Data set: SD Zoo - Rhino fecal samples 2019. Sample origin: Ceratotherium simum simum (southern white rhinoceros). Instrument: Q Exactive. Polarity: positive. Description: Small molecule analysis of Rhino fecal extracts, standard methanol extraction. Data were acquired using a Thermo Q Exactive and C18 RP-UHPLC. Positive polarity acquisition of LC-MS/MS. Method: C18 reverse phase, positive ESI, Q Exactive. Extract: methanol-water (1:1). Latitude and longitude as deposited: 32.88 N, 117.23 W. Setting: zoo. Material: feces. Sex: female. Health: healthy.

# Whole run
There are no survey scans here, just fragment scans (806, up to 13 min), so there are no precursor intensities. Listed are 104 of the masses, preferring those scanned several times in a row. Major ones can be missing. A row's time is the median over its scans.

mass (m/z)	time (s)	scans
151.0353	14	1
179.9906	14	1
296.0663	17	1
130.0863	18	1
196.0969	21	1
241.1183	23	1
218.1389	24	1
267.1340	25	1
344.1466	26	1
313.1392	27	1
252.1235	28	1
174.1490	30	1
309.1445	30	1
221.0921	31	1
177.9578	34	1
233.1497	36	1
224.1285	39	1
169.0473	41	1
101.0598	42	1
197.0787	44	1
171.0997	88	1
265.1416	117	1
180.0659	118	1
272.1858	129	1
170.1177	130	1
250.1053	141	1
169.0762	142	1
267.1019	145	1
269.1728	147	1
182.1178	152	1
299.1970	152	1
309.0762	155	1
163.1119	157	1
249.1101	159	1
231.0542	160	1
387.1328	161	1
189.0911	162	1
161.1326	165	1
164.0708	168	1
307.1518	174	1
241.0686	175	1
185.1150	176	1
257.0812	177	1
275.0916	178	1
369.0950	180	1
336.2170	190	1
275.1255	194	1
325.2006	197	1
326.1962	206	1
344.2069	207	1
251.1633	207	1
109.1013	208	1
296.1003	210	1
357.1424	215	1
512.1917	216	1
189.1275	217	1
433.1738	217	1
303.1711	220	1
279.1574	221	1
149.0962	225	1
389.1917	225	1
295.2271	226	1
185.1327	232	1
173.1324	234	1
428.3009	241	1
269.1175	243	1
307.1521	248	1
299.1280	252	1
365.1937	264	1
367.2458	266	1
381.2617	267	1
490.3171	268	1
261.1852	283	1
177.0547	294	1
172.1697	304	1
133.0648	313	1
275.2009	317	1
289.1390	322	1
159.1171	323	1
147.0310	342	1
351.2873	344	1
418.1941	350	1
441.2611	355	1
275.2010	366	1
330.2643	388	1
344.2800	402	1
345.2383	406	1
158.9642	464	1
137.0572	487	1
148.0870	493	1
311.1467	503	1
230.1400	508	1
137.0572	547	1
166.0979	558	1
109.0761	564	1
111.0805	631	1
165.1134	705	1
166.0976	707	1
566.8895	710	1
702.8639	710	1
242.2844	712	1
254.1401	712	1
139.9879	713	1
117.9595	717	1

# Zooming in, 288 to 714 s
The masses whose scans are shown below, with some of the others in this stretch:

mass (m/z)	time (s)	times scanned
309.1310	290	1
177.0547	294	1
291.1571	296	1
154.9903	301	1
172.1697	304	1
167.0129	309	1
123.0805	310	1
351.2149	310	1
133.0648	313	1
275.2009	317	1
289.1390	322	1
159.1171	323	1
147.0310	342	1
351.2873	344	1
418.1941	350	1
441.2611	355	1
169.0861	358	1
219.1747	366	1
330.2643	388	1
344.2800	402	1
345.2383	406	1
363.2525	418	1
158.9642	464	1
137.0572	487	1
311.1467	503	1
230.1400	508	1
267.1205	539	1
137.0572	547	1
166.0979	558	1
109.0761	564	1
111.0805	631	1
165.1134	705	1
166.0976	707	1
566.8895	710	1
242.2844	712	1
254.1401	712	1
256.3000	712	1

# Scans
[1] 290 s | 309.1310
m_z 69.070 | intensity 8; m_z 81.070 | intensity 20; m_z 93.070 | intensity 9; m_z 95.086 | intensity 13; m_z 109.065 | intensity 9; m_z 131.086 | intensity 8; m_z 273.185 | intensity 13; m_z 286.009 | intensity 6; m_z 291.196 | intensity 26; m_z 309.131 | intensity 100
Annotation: Ion formula probably C14H22NaO6+. A better scan would help confirm this. (p = 0.80).
Annotated peaks:
  m/z 69.070 C5H9+
  m/z 81.070 C6H9+
  m/z 93.070 C7H9+
  m/z 95.086 C7H11+
  m/z 109.065 C7H9O+
  m/z 131.086 C10H11+
  m/z 309.131 precursor

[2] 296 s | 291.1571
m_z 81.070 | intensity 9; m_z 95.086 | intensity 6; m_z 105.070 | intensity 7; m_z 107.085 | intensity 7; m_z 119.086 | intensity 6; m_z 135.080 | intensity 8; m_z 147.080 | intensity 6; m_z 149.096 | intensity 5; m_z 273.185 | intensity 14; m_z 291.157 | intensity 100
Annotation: Likely formula C15H24O4 ([M+Na]+, ion C15H24NaO4+). (p = 0.73).
Annotated peaks:
  m/z 81.070 C6H9+
  m/z 95.086 C7H11+
  m/z 105.070 C8H9+
  m/z 107.085 C8H11+
  m/z 119.086 C9H11+
  m/z 135.080 C9H11O+
  m/z 147.080 C10H11O+
  m/z 149.096 C10H13O+
  m/z 291.157 precursor

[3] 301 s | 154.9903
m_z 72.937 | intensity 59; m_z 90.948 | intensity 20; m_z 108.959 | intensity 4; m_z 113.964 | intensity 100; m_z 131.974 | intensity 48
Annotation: Reads as inorganic or metal-containing ion. (p = 0.80)

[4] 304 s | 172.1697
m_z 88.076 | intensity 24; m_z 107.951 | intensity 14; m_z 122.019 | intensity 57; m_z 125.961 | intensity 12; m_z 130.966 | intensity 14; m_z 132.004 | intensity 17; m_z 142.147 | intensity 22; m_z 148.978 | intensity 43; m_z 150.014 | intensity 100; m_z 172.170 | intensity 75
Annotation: Likely formula C10H21NO ([M+H]+, ion C10H22NO+). Much of the strong signal is not assigned to this ion.

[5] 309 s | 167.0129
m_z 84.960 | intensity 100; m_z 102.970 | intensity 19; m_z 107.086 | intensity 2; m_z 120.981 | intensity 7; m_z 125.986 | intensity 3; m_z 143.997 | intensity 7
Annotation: Reads as inorganic or metal-containing ion. (p = 0.80)

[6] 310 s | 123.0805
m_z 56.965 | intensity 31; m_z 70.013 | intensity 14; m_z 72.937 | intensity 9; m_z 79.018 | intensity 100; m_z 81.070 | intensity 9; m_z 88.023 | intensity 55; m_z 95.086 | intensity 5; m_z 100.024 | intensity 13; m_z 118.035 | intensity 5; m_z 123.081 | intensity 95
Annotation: Likely formula C8H10O ([M+H]+, ion C8H11O+).

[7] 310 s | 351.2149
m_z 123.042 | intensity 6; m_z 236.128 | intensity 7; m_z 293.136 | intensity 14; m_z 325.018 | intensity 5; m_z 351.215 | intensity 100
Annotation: Ion formula probably C18H32NaO5+. Another ion of the same compound would help confirm this. (p = 0.70).
Annotated peaks:
  m/z 123.042 C5H8NaO2+
  m/z 293.136 C14H22NaO5+
  m/z 351.215 precursor

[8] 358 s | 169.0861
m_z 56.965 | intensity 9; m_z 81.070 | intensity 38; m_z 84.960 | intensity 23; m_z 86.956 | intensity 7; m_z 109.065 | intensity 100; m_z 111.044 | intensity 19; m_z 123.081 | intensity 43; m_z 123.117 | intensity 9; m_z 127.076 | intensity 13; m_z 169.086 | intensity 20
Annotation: Likely formula C9H12O3 ([M+H]+, ion C9H13O3+). (p = 0.87).
Annotated peaks:
  m/z 81.070 C6H9+
  m/z 109.065 C7H9O+
  m/z 111.044 C6H7O2+
  m/z 123.081 C8H11O+
  m/z 127.076 C7H11O2+
  m/z 169.086 precursor
Ranked candidates for C9H12O3 [M+H]+:
  3-methyl-2-(3-oxobutyl)-2H-furan-5-one, CC(=O)CCC1OC(=O)C=C1C, p=0.18
  3,5-dimethyl-5-(2-oxopropyl)furan-2-one, CC(=O)CC1(C)C=C(C)C(=O)O1, p=0.14
  CC(=O)CCC1=C(C)COC1=O (in silico), p=0.07
  CC(=O)CC1OC(=O)C(C)=C1C (in silico), p=0.03
  not listed, p=0.58

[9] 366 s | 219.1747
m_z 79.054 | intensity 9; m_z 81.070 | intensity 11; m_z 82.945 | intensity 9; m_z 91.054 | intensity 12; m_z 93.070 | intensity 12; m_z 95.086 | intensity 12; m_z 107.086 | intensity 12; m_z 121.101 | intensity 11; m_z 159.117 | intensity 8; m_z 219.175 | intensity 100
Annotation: Composition C15H23O+; not identified further. (p = 1.00).
Annotated peaks:
  m/z 79.054 C6H7+
  m/z 81.070 C6H9+
  m/z 91.054 C7H7+
  m/z 93.070 C7H9+
  m/z 95.086 C7H11+
  m/z 107.086 C8H11+
  m/z 121.101 C9H13+
  m/z 159.117 C12H15+
  m/z 219.175 precursor

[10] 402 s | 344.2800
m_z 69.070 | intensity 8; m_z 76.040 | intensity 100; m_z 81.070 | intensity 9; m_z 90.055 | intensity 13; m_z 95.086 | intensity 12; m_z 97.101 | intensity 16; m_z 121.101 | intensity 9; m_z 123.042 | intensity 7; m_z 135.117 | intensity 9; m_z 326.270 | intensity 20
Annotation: Composition C19H38NO4+; not identified further. (p = 1.00).
Annotated peaks:
  m/z 69.070 C5H9+
  m/z 76.040 C2H6NO2+
  m/z 81.070 C6H9+
  m/z 90.055 C3H8NO2+
  m/z 95.086 C7H11+
  m/z 97.101 C7H13+
  m/z 121.101 C9H13+
  m/z 135.117 C10H15+
  m/z 326.270 C19H36NO3+

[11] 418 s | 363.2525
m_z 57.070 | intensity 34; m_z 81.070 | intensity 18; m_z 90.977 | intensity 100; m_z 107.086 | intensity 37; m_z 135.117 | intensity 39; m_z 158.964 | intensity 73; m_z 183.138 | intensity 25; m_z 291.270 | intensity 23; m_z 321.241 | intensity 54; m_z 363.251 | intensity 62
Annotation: Composition C22H35O4+; not identified further. A better scan would help confirm this.

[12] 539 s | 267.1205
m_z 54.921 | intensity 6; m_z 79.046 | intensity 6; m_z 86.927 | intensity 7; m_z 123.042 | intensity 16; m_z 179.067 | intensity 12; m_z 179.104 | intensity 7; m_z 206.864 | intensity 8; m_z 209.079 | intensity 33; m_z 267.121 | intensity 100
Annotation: Composition C12H20NaO5+; not identified further. (p = 0.92).
Annotated peaks:
  m/z 123.042 C5H8NaO2+
  m/z 179.067 C8H12NaO3+
  m/z 179.104 C9H16NaO2+
  m/z 209.079 C9H14NaO4+
  m/z 267.121 precursor

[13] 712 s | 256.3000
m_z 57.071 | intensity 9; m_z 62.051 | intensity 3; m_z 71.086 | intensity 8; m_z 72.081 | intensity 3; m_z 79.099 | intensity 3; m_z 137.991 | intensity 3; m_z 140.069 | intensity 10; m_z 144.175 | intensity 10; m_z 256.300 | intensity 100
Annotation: Composition C17H38N+; not identified further. (p = 1.00).
Annotated peaks:
  m/z 57.071 C4H9+
  m/z 71.086 C5H11+
  m/z 72.081 C4H10N+
  m/z 144.175 C9H22N+
  m/z 256.300 precursor

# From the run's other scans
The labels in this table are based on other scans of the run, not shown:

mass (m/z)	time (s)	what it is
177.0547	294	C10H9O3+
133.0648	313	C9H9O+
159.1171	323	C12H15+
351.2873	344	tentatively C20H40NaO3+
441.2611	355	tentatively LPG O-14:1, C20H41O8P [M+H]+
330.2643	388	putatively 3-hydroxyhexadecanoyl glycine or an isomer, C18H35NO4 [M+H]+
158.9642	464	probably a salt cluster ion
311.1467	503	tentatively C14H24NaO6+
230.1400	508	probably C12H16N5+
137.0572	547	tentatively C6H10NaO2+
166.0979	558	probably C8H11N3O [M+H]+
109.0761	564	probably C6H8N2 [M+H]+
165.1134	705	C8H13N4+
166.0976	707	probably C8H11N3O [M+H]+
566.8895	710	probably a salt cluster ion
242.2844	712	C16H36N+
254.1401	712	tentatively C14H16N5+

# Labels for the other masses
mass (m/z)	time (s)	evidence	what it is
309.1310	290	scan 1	tentatively C14H22NaO6+
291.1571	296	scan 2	probably C15H24O4 [M+Na]+
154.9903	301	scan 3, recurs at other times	probably an inorganic or metal-containing ion (perhaps background, or a peak's tail)
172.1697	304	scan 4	probably C10H21NO [M+H]+ (the spectrum may be mixed)
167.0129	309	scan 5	probably an inorganic or metal-containing ion
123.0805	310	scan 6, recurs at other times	probably C8H10O [M+H]+ (perhaps background, or a peak's tail)
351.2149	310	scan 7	tentatively C18H32NaO5+
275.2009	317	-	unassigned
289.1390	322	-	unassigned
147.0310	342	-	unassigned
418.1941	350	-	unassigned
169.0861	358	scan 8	probably C9H12O3 [M+H]+
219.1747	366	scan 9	C15H23O+
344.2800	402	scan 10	C19H38NO4+
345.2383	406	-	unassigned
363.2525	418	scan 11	probably C22H35O4+
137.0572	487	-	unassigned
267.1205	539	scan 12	C12H20NaO5+
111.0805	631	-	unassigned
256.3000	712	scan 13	C17H38N+